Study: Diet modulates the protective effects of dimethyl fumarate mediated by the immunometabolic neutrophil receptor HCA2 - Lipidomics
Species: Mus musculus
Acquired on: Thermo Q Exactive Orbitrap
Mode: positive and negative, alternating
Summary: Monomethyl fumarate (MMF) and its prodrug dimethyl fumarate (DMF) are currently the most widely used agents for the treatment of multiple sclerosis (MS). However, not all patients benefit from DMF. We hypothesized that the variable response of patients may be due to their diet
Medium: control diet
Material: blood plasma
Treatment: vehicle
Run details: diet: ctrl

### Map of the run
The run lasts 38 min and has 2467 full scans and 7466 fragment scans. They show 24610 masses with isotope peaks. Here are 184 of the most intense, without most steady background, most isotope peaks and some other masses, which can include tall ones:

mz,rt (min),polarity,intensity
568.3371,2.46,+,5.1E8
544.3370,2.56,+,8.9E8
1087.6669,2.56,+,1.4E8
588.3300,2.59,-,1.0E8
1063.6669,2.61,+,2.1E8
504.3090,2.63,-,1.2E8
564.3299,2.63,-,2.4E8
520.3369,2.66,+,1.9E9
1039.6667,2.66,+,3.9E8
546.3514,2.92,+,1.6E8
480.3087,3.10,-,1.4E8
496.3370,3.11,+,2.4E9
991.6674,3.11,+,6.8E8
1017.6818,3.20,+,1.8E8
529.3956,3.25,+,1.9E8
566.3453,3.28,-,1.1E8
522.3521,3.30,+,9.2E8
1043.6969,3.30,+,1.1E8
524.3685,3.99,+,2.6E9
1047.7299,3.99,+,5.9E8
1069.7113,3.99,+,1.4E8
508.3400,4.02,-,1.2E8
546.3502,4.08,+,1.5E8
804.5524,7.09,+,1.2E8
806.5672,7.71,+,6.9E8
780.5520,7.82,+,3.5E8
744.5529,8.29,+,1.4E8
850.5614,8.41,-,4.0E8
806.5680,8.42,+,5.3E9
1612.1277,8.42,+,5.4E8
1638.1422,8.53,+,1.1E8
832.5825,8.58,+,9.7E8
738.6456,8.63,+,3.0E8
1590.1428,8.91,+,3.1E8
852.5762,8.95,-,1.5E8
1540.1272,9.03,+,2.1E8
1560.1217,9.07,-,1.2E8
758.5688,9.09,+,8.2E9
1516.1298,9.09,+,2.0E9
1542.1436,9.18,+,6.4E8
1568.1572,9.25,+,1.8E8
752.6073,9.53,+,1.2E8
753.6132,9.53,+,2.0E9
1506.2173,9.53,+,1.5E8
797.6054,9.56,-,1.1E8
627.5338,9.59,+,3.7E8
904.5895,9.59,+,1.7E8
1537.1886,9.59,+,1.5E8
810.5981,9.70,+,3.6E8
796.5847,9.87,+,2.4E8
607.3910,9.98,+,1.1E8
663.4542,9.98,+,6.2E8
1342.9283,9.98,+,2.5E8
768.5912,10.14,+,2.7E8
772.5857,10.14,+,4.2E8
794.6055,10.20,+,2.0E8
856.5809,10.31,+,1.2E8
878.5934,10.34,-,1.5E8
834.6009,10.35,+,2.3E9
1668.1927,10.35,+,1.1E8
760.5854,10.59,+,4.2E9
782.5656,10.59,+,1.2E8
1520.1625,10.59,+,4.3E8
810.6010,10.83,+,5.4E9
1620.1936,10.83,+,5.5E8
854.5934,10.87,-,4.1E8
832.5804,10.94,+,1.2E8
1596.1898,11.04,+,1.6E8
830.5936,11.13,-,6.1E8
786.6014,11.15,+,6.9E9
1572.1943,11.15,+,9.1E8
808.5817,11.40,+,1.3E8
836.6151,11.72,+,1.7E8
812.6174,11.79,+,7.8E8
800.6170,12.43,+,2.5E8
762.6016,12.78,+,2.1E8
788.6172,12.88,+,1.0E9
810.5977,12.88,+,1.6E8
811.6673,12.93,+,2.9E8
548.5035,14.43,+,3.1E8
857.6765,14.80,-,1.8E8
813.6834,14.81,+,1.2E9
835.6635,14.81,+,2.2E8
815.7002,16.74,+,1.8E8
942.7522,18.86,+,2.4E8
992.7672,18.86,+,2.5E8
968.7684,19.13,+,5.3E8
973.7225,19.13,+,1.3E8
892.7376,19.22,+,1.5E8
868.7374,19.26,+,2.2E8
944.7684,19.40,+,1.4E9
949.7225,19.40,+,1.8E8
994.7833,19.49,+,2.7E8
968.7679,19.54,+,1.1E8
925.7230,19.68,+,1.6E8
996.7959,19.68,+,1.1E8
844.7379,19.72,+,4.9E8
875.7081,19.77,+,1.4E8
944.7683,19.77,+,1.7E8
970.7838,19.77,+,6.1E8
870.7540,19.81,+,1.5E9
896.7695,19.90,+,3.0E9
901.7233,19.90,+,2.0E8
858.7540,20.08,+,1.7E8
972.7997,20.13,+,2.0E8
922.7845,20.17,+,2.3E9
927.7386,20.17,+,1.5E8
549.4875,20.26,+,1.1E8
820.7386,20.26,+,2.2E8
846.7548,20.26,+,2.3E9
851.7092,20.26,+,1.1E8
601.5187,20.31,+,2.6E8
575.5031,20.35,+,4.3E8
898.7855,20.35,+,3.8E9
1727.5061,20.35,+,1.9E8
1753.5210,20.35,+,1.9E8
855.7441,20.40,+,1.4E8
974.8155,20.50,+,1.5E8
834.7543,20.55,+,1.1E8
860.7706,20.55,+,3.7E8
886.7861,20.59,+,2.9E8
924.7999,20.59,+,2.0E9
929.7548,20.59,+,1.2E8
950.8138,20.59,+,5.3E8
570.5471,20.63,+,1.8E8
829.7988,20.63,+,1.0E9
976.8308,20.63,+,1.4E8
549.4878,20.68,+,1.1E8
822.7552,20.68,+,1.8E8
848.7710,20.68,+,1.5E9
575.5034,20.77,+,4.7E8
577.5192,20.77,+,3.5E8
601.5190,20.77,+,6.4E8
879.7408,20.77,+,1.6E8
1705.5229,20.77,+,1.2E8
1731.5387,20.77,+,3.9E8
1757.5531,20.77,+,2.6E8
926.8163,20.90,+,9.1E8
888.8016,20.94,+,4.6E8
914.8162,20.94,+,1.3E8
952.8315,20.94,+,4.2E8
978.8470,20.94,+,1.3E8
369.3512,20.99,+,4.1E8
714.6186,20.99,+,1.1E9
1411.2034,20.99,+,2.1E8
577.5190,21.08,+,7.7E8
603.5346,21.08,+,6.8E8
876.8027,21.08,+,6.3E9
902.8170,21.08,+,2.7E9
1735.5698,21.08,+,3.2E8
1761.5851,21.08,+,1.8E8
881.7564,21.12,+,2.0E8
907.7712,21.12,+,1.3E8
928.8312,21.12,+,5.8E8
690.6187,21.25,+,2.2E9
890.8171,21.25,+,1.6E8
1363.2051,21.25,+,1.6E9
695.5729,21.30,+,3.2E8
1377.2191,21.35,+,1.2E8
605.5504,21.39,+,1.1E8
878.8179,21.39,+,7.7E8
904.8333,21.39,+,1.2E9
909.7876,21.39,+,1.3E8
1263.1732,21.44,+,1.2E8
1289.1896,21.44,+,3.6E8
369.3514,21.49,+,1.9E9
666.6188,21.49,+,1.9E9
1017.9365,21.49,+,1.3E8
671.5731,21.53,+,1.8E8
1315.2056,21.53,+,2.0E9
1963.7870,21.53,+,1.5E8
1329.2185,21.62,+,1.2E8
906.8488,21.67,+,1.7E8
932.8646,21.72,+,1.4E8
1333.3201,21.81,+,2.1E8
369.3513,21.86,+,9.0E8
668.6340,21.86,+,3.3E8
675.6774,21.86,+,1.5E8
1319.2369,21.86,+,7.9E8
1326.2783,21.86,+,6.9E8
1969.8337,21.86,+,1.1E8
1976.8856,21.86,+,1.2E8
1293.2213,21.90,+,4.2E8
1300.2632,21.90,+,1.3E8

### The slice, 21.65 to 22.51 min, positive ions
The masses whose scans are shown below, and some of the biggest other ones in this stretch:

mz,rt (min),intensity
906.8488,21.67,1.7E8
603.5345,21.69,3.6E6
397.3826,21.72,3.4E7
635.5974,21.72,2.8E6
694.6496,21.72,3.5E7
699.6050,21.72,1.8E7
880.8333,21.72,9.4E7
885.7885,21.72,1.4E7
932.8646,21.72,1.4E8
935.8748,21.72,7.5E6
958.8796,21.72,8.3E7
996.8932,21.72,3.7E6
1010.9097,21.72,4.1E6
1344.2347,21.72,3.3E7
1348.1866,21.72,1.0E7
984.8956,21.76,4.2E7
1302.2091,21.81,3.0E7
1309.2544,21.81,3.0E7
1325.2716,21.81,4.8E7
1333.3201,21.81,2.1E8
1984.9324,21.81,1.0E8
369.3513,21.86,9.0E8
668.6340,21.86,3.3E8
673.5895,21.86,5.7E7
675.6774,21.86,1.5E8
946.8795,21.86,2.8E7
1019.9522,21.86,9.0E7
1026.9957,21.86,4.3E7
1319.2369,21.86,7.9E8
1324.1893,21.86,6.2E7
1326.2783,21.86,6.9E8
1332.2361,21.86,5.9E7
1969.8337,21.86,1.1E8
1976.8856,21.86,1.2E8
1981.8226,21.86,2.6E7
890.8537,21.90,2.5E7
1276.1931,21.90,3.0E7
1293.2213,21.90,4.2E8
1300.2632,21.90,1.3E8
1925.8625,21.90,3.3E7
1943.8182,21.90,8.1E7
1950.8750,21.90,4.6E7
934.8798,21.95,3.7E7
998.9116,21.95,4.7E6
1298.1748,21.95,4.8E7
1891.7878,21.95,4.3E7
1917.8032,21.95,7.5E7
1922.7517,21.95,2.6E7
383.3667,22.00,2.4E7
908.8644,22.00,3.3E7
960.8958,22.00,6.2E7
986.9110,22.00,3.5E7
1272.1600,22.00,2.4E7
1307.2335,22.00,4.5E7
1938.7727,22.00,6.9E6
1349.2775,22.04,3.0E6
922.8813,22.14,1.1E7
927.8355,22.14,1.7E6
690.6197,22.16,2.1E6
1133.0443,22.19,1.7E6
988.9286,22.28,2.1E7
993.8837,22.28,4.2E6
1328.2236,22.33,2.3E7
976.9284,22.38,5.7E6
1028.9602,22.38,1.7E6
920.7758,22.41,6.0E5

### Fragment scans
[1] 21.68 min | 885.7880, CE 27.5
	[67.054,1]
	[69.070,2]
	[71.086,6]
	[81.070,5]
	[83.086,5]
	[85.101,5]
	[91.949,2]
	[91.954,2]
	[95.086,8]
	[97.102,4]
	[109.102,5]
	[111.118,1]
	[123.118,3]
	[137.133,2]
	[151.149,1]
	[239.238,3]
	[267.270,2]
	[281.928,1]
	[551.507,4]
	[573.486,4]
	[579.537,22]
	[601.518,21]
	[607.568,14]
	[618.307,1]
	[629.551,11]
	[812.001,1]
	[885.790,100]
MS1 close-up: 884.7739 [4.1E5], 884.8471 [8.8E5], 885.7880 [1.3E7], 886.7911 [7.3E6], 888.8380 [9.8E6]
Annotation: Ion C55H106NaO6+, likely [M+Na]+ of C55H106O6; structure open. Class: Glycerolipids.
Annotated peaks:
67.054 = C5H7+
69.070 = C5H9+
71.086 = C5H11+
81.070 = C6H9+
83.086 = C6H11+
85.101 = C6H13+
95.086 = C7H11+
97.102 = C7H13+
109.102 = C8H13+
111.118 = C8H15+
123.118 = C9H15+
137.133 = C10H17+
151.149 = C11H19+
239.238 = C16H31O+
267.270 = C18H35O+
573.486 = C35H66NaO4+
601.518 = C37H70NaO4+
629.551 = C39H74NaO4+
885.790 = C55H106NaO6+ (precursor)

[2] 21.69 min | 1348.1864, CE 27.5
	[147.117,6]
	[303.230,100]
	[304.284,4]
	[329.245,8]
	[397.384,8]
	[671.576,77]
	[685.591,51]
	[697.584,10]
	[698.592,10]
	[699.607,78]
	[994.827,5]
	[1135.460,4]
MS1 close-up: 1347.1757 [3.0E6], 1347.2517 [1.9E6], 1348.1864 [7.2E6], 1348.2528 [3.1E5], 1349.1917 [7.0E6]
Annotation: Composition C92H156NaO4+; not identified further. Another ion of the same compound would help confirm this. Some main peaks are unassigned, so the spectrum may be mixed.

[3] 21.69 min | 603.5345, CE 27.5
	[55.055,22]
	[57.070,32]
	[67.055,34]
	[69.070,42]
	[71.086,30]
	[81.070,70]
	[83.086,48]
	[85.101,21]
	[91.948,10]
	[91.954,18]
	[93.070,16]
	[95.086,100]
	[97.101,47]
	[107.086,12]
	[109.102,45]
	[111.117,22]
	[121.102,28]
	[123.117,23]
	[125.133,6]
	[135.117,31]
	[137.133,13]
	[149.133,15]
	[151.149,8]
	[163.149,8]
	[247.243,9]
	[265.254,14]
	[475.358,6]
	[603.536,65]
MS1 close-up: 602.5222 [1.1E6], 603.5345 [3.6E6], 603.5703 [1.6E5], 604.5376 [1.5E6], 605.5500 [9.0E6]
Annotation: Ion C39H71O4+, likely [M+H-H2O]+ of C39H72O5; structure open. Class: Glycerolipids.
Annotated peaks:
55.055 = C4H7+
57.070 = C4H9+
67.055 = C5H7+
69.070 = C5H9+
71.086 = C5H11+
81.070 = C6H9+
83.086 = C6H11+
85.101 = C6H13+
93.070 = C7H9+
95.086 = C7H11+
97.101 = C7H13+
107.086 = C8H11+
109.102 = C8H13+
111.117 = C8H15+
121.102 = C9H13+
123.117 = C9H15+
125.133 = C9H17+
135.117 = C10H15+
137.133 = C10H17+
149.133 = C11H17+
151.149 = C11H19+
163.149 = C12H19+
247.243 = C18H31+
265.254 = C18H33O+
603.536 = C39H71O4+ (precursor)

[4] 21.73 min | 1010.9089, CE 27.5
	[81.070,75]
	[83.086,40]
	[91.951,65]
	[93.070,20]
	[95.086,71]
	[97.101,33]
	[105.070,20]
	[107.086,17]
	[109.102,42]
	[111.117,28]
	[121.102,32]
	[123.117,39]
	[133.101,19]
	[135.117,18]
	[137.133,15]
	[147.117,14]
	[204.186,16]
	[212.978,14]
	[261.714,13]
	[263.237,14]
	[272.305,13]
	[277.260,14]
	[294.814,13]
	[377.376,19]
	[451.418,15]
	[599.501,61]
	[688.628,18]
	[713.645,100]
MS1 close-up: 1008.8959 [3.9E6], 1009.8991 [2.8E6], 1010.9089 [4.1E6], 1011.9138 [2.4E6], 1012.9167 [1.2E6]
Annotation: Level 3: TG 62:5 | C65H116O6 | [M+NH4]+. Only the total of carbons and double bonds is known.
Annotated peaks:
81.070 = C6H9+
83.086 = C6H11+
93.070 = C7H9+
95.086 = C7H11+
97.101 = C7H13+
105.070 = C8H9+
107.086 = C8H11+
109.102 = C8H13+
111.117 = C8H15+
121.102 = C9H13+
123.117 = C9H15+
133.101 = C10H13+
135.117 = C10H15+
137.133 = C10H17+
147.117 = C11H15+
263.237 = C18H31O+
451.418 = C29H55O3+
599.501 = C39H67O4+
688.628 = C44H82NO4+
713.645 = C47H85O4+

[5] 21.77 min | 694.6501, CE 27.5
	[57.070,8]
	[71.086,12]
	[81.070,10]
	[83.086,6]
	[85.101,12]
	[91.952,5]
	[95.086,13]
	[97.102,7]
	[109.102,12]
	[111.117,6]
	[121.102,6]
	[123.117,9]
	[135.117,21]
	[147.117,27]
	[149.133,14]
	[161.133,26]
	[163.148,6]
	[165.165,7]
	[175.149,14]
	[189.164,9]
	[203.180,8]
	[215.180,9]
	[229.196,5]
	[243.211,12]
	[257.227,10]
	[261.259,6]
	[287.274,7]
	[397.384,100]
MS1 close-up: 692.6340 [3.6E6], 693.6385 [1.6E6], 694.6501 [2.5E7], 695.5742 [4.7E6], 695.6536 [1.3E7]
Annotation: Ion C47H84NO2+, likely [M+NH4]+ of C47H80O2; structure open.
Annotated peaks:
57.070 = C4H9+
71.086 = C5H11+
81.070 = C6H9+
83.086 = C6H11+
85.101 = C6H13+
95.086 = C7H11+
97.102 = C7H13+
109.102 = C8H13+
111.117 = C8H15+
121.102 = C9H13+
123.117 = C9H15+
135.117 = C10H15+
147.117 = C11H15+
149.133 = C11H17+
161.133 = C12H17+
163.148 = C12H19+
165.165 = C12H21+
175.149 = C13H19+
189.164 = C14H21+
203.180 = C15H23+
215.180 = C16H23+
229.196 = C17H25+
243.211 = C18H27+
257.227 = C19H29+
261.259 = C19H33+
287.274 = C21H35+
397.384 = C29H49+
Ranked candidates for C47H80O2 [M+NH4]+:
CCCCCCCCC=CCC=CCCCCC(=O)OC1CCC2(C)C(=CCC3C2CCC2(C)C(C(C)CCC(CC)C(C)C)CCC32)C1 (in silico): 9%
CCCCCCCCCC=CC=CCCCCCC(=O)OC1CCC2(C)C(=CCC3C2CCC2(C)C(C(C)CCC(C)C(C)C)CCC32)C1: 4%
not listed: 87%

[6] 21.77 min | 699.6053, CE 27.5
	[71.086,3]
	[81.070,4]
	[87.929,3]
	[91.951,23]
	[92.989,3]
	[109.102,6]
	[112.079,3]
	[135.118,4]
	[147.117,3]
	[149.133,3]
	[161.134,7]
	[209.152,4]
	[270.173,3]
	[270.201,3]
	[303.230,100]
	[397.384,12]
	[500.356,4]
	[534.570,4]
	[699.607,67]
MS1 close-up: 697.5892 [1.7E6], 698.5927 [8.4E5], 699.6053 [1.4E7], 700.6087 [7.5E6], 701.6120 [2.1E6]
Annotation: Comes out with scan 5, and the two masses fit one molecule, C47H80O2, as [M+NH4]+ there and [M+Na]+ here. [M+Na]+ of C47H80O2; probably SE 29:1/18:2, CCCCCC=CCC=CCCCCCCCC(=O)OC1CCC2(C)C(=CCC3C2CCC2(C)C(C(C)CCC(CC)C(C)C)CCC32)C1 or a near isomer.
Annotated peaks:
109.102 = C8H13+
135.118 = C10H15+
161.134 = C12H17+
303.230 = C18H32NaO2+
699.607 = C47H80NaO2+ (precursor)

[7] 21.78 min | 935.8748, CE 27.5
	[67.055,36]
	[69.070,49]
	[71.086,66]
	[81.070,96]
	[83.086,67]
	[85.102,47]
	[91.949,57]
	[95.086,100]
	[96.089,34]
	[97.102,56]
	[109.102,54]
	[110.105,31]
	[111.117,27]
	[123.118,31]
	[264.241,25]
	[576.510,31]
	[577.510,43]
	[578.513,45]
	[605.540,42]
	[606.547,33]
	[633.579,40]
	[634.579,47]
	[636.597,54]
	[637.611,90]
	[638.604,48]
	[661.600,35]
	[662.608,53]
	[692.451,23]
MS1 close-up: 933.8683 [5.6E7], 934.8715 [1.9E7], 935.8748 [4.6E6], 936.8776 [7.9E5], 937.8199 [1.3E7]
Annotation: Composition C58H115N2O6+; not identified further. Another ion of the same compound would help confirm this.
Annotated peaks:
67.055 = C5H7+
69.070 = C5H9+
71.086 = C5H11+
81.070 = C6H9+
83.086 = C6H11+
85.102 = C6H13+
95.086 = C7H11+
97.102 = C7H13+
109.102 = C8H13+
111.117 = C8H15+
123.118 = C9H15+
577.510 = C36H67NO4+•
578.513 = C36H68NO4+
605.540 = C38H71NO4+•
606.547 = C38H72NO4+
633.579 = C36H77N2O6+
634.579 = C40H76NO4+
636.597 = C40H78NO4+
637.611 = C41H81O4+
661.600 = C42H79NO4+•
662.608 = C42H80NO4+

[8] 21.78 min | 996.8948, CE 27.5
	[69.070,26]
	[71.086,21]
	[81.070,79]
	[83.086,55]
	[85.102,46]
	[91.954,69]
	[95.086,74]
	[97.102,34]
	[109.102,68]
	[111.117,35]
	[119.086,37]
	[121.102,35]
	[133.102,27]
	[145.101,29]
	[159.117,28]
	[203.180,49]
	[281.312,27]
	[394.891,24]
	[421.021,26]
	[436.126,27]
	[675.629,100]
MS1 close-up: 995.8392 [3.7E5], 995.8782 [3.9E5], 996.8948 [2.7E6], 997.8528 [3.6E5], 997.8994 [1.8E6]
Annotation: Ion C64H118NO6+, likely [M+NH4]+ of C64H114O6; structure open. Class: Glycerolipids.
Annotated peaks:
69.070 = C5H9+
71.086 = C5H11+
81.070 = C6H9+
83.086 = C6H11+
85.102 = C6H13+
95.086 = C7H11+
97.102 = C7H13+
109.102 = C8H13+
111.117 = C8H15+
119.086 = C9H11+
121.102 = C9H13+
133.102 = C10H13+
145.101 = C11H13+
159.117 = C12H15+
203.180 = C15H23+
675.629 = C44H83O4+

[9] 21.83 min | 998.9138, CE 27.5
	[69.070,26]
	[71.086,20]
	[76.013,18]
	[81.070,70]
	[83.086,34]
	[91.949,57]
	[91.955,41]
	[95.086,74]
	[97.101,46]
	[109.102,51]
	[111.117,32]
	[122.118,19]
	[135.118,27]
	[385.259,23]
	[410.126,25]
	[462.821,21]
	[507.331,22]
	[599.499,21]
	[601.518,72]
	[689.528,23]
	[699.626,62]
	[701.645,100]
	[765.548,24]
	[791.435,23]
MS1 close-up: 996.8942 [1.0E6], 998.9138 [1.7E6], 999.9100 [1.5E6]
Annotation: [M+NH4]+ of TG 61:4, C64H116O6 (rule-based lipid annotation).
Annotated peaks:
69.070 = C5H9+
71.086 = C5H11+
81.070 = C6H9+
83.086 = C6H11+
95.086 = C7H11+
97.101 = C7H13+
109.102 = C8H13+
111.117 = C8H15+
135.118 = C10H15+
385.259 = C21H37O6+
601.518 = C39H69O4+
699.626 = C46H83O4+
701.645 = C46H85O4+

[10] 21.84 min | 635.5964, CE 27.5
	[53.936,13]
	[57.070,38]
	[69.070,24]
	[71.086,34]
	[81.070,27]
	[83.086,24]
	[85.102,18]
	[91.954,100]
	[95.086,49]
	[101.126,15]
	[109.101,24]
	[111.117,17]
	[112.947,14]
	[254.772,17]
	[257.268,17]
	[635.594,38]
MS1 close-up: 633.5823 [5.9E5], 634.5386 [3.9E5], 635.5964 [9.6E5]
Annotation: Tentative composition C41H79O4+.
Annotated peaks:
57.070 = C4H9+
69.070 = C5H9+
71.086 = C5H11+
81.070 = C6H9+
83.086 = C6H11+
85.102 = C6H13+
95.086 = C7H11+
109.101 = C8H13+
111.117 = C8H15+
635.594 = C41H79O4+ (precursor)

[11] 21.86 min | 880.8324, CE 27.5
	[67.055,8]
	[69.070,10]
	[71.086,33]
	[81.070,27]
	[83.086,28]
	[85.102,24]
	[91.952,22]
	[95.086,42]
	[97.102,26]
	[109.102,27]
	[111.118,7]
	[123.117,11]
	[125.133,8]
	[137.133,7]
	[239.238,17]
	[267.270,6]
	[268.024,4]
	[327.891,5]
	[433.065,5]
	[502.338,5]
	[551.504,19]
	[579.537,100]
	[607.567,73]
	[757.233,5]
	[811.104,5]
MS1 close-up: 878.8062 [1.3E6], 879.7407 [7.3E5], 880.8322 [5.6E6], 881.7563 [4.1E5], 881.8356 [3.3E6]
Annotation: Elutes with scan 1, and the two masses fit one molecule, C55H106O6, as [M+Na]+ there and [M+NH4]+ here. Level 3: TG 52:0 | C55H106O6 | [M+NH4]+.
Annotated peaks:
67.055 = C5H7+
69.070 = C5H9+
71.086 = C5H11+
81.070 = C6H9+
83.086 = C6H11+
85.102 = C6H13+
95.086 = C7H11+
97.102 = C7H13+
109.102 = C8H13+
111.118 = C8H15+
123.117 = C9H15+
125.133 = C9H17+
137.133 = C10H17+
239.238 = C16H31O+
267.270 = C18H35O+
551.504 = C35H67O4+
579.537 = C37H71O4+
607.567 = C39H75O4+

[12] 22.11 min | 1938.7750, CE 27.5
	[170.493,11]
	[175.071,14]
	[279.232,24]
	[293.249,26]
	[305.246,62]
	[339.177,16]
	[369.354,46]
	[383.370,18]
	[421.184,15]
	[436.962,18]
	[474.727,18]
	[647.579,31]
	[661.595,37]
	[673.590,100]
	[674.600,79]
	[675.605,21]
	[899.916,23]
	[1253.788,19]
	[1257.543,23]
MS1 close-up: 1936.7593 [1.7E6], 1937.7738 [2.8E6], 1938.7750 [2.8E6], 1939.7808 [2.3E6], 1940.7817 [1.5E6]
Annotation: Tentative composition C126H233O12+. Another ion of the same compound would help confirm this. Some main peaks are unassigned, so the spectrum may be mixed.

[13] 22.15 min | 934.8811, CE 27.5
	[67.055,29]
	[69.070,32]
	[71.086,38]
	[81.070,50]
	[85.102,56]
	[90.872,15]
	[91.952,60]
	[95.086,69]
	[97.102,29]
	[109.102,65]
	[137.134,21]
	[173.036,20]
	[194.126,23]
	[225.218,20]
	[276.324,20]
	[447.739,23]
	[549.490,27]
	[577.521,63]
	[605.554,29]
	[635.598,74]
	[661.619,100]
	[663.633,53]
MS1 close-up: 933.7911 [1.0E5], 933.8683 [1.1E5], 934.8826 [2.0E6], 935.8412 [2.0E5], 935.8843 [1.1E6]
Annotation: Level 3: TG 56:1 | C59H112O6 | [M+NH4]+.
Annotated peaks:
67.055 = C5H7+
69.070 = C5H9+
71.086 = C5H11+
81.070 = C6H9+
85.102 = C6H13+
95.086 = C7H11+
97.102 = C7H13+
109.102 = C8H13+
137.134 = C10H17+
549.490 = C35H65O4+
577.521 = C37H69O4+
605.554 = C39H73O4+
635.598 = C41H79O4+
661.619 = C43H81O4+
663.633 = C43H83O4+

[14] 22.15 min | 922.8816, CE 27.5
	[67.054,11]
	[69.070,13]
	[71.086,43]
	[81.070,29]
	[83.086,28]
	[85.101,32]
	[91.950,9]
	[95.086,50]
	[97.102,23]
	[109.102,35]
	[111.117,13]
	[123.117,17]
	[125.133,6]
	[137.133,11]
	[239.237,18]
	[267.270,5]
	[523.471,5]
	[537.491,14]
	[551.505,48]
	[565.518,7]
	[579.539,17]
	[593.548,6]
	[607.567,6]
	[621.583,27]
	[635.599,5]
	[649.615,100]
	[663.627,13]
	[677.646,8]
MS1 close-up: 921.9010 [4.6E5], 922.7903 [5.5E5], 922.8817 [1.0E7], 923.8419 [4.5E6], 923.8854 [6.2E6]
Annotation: Lipid: TG 55:0 (C58H112O6, [M+NH4]+).
Annotated peaks:
67.054 = C5H7+
69.070 = C5H9+
71.086 = C5H11+
81.070 = C6H9+
83.086 = C6H11+
85.101 = C6H13+
95.086 = C7H11+
97.102 = C7H13+
109.102 = C8H13+
111.117 = C8H15+
123.117 = C9H15+
125.133 = C9H17+
137.133 = C10H17+
239.237 = C16H31O+
267.270 = C18H35O+
523.471 = C33H63O4+
537.491 = C34H65O4+
551.505 = C35H67O4+
565.518 = C36H69O4+
579.539 = C37H71O4+
593.548 = C38H73O4+
607.567 = C39H75O4+
621.583 = C40H77O4+
635.599 = C41H79O4+
649.615 = C42H81O4+
663.627 = C43H83O4+
677.646 = C44H85O4+

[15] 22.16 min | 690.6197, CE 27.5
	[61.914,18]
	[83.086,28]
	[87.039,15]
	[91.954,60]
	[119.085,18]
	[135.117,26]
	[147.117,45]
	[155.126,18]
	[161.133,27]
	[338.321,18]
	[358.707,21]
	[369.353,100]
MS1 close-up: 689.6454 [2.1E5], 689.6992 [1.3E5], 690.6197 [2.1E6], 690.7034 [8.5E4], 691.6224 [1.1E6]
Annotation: Lipid CE 20:4 (C47H76O2, [M+NH4]+); chains and positions are not fixed.
Annotated peaks:
83.086 = C6H11+
119.085 = C9H11+
135.117 = C10H15+
147.117 = C11H15+
161.133 = C12H17+
369.353 = C27H45+

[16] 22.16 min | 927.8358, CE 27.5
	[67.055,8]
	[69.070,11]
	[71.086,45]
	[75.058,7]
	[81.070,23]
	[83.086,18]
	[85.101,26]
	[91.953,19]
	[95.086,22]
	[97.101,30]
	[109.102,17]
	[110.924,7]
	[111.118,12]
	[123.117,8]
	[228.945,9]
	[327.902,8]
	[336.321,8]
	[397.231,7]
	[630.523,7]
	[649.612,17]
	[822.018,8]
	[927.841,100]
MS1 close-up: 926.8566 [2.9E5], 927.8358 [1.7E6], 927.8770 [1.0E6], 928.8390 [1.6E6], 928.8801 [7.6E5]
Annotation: Appears at about the same time as scan 14, and the two masses fit one molecule, C58H112O6, as [M+NH4]+ there and [M+Na]+ here. That would make the ion C58H112NaO6+.
Annotated peaks:
67.055 = C5H7+
69.070 = C5H9+
71.086 = C5H11+
81.070 = C6H9+
83.086 = C6H11+
85.101 = C6H13+
95.086 = C7H11+
97.101 = C7H13+
109.102 = C8H13+
111.118 = C8H15+
123.117 = C9H15+
927.841 = C58H112NaO6+ (precursor)

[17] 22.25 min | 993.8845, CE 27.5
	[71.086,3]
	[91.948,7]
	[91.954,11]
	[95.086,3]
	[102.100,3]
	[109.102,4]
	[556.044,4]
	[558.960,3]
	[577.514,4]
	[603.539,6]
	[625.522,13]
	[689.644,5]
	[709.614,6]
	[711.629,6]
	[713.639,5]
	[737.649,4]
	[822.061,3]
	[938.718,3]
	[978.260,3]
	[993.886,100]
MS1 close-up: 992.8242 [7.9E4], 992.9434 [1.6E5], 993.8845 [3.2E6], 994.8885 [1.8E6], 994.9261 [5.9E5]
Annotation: Tentative composition C63H118NaO6+.
Annotated peaks:
71.086 = C5H11+
95.086 = C7H11+
109.102 = C8H13+
603.539 = C39H71O4+
625.522 = C39H70NaO4+
709.614 = C45H82NaO4+
713.639 = C45H86NaO4+
737.649 = C47H86NaO4+
993.886 = C63H118NaO6+ (precursor)

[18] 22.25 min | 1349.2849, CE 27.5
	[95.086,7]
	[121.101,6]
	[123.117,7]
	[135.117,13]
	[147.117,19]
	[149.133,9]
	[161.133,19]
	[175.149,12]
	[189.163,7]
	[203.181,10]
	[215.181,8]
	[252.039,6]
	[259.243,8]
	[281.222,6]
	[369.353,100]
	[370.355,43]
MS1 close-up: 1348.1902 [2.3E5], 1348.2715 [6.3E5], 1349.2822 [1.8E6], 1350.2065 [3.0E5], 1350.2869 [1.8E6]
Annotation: Small ions: 161.133 C12H17+, 149.133 C11H17+, 147.117 C11H15+, 135.117 C10H15+, 123.117 C9H15+, 121.101 C9H13+, 95.086 C7H11+.

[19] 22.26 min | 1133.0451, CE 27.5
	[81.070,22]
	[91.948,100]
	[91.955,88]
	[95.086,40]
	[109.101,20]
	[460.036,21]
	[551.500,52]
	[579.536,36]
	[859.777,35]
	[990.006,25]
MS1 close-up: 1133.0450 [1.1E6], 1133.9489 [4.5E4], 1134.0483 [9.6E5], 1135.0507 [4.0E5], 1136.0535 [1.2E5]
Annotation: Small ions: 109.101 C8H13+, 95.086 C7H11+, 81.070 C6H9+.

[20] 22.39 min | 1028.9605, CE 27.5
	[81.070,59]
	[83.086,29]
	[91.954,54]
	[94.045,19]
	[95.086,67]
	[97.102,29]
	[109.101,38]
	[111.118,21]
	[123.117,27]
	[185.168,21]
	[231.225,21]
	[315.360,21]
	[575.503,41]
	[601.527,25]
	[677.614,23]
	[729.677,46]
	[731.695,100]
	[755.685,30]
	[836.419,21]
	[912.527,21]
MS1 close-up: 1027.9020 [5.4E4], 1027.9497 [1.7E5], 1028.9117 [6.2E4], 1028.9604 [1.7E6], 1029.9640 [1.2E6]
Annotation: Composition C66H126NO6+; not identified further.
Annotated peaks:
81.070 = C6H9+
83.086 = C6H11+
95.086 = C7H11+
97.102 = C7H13+
109.101 = C8H13+
111.118 = C8H15+
123.117 = C9H15+
575.503 = C37H67O4+
677.614 = C43H81O5+
729.677 = C48H89O4+
731.695 = C48H91O4+
755.685 = C49H89NO4+•

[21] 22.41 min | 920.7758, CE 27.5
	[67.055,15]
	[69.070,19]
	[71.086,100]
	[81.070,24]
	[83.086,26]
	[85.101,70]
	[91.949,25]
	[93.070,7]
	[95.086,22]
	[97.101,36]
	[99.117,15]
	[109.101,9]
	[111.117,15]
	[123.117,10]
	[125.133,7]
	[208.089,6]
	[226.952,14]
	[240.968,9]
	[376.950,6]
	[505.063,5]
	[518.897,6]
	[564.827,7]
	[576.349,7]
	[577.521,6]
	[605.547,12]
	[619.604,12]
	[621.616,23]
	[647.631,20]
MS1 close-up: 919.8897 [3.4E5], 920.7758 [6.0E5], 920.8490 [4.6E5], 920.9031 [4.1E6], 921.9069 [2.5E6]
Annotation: Small ions: 125.133 C9H17+, 123.117 C9H15+, 111.117 C8H15+, 109.101 C8H13+, 99.117 C7H15+, 97.101 C7H13+, 95.086 C7H11+, 93.070 C7H9+, 85.101 C6H13+, 83.086 C6H11+, 81.070 C6H9+, 71.086 C5H11+, 69.070 C5H9+, 67.055 C5H7+. The spectrum may be mixed.

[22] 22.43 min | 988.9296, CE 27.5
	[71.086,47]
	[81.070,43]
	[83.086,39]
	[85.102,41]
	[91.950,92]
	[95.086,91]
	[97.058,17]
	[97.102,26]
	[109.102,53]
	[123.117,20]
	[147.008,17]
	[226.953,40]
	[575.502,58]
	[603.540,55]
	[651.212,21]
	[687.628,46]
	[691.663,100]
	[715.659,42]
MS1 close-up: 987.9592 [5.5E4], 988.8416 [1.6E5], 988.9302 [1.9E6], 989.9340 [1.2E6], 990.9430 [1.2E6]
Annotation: [M+NH4]+ of TG 60:2, C63H118O6 (rule-based lipid annotation).
Annotated peaks:
71.086 = C5H11+
81.070 = C6H9+
83.086 = C6H11+
85.102 = C6H13+
95.086 = C7H11+
97.102 = C7H13+
109.102 = C8H13+
123.117 = C9H15+
575.502 = C37H67O4+
603.540 = C39H71O4+
687.628 = C45H83O4+
691.663 = C45H87O4+
715.659 = C47H87O4+

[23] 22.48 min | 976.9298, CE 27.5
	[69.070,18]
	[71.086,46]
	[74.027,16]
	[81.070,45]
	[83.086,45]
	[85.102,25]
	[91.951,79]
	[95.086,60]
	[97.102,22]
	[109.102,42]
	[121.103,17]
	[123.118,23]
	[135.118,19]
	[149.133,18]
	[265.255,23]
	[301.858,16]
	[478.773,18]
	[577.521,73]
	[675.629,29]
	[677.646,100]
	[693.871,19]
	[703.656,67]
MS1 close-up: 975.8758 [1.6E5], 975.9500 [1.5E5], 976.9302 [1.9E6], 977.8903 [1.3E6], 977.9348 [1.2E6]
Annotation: Lipid: TG 59:1 (C62H118O6, [M+NH4]+). Sum composition; the individual chains are not resolved.
Annotated peaks:
69.070 = C5H9+
71.086 = C5H11+
81.070 = C6H9+
83.086 = C6H11+
85.102 = C6H13+
95.086 = C7H11+
97.102 = C7H13+
109.102 = C8H13+
121.103 = C9H13+
123.118 = C9H15+
135.118 = C10H15+
149.133 = C11H17+
265.255 = C18H33O+
577.521 = C37H69O4+
675.629 = C44H83O4+
677.646 = C44H85O4+

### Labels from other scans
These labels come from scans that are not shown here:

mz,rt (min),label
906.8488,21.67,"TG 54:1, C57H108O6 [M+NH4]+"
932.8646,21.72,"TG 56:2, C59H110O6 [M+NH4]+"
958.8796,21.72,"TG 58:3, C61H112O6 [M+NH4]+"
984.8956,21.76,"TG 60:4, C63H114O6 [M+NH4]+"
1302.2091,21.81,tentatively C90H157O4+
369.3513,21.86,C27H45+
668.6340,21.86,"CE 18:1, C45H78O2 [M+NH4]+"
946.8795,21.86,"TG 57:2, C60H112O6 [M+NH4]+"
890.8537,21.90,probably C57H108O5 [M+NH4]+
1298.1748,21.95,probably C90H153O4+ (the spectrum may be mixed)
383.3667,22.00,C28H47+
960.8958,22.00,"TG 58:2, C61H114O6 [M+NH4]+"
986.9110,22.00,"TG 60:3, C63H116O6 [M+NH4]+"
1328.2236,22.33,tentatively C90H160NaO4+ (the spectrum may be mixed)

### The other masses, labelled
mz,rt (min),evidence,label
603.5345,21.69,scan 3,probably C39H72O5 [M+H-H2O]+
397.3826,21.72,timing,probably an in-source fragment of the molecule that gives 699.6050 (likely SE 29:1/18:2 or an isomer)
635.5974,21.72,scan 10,tentatively C41H79O4+
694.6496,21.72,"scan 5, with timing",probably [M+NH4]+ of the molecule that gives 699.6050 (likely SE 29:1/18:2 or an isomer)
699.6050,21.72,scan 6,"likely SE 29:1/18:2 or an isomer, C47H80O2 [M+Na]+"
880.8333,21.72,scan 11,"TG 52:0, C55H106O6 [M+NH4]+"
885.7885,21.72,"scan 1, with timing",probably [M+Na]+ of the molecule that gives 880.8333 (TG 52:0)
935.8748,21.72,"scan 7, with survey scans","probably an isotope peak of 932.8646, and not the ion that its scan alone suggests"
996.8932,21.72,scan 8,probably C64H114O6 [M+NH4]+
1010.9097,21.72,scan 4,"TG 62:5, C65H116O6 [M+NH4]+"
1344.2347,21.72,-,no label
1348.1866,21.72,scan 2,probably C92H156NaO4+ (the spectrum may be mixed)
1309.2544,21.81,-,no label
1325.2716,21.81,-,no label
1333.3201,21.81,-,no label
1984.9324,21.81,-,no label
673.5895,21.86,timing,probably [M+Na]+ of the molecule that gives 668.6340 (CE 18:1)
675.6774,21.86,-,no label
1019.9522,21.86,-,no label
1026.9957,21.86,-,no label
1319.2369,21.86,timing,probably [2M+NH4]+ of the molecule that gives 668.6340 (CE 18:1)
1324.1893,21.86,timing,probably [2M+Na]+ of the molecule that gives 668.6340 (CE 18:1)
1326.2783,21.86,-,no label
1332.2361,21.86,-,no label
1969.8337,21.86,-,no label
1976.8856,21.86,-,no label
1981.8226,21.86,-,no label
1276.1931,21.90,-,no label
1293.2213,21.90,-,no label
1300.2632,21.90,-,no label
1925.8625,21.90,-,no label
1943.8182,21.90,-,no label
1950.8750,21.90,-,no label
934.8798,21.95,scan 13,"TG 56:1, C59H112O6 [M+NH4]+"
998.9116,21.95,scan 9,"TG 61:4, C64H116O6 [M+NH4]+"
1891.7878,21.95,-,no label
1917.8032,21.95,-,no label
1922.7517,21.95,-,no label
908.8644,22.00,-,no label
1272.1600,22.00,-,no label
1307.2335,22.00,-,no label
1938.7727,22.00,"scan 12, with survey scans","probably an isotope peak of 1936.7672, and not the ion that its scan alone suggests"
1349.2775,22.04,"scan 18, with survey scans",probably an isotope peak of 1348.2671
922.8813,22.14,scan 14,"TG 55:0, C58H112O6 [M+NH4]+"
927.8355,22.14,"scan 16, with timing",probably [M+Na]+ of the molecule that gives 922.8813 (TG 55:0)
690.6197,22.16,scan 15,"CE 20:4, C47H76O2 [M+NH4]+"
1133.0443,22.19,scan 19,no label
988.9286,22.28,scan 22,"TG 60:2, C63H118O6 [M+NH4]+"
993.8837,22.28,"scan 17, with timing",probably [M+Na]+ of the molecule that gives 988.9286 (TG 60:2)
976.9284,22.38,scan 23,"TG 59:1, C62H118O6 [M+NH4]+"
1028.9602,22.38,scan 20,C66H126NO6+
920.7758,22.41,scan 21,no label

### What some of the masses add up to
- At 21.72 min, 2 masses probably come from one molecule, TG 52:0 (C55H106O6): 880.8333 [M+NH4]+ and 885.7885 [M+Na]+.
- At 21.72 min, 3 masses probably come from one molecule, likely SE 29:1/18:2 or an isomer (C47H80O2): 699.6050 [M+Na]+, 694.6496 [M+NH4]+ and 397.3826 fragment.
- At 21.86 min, 4 masses probably come from one molecule, CE 18:1 (C45H78O2): 668.6340 [M+NH4]+, 673.5895 [M+Na]+, 1324.1893 [2M+Na]+ and 1319.2369 [2M+NH4]+.
- At 22.14 min, 2 masses probably come from one molecule, TG 55:0 (C58H112O6): 922.8813 [M+NH4]+ and 927.8355 [M+Na]+.
- At 22.28 min, 2 masses probably come from one molecule, TG 60:2 (C63H118O6): 988.9286 [M+NH4]+ and 993.8837 [M+Na]+.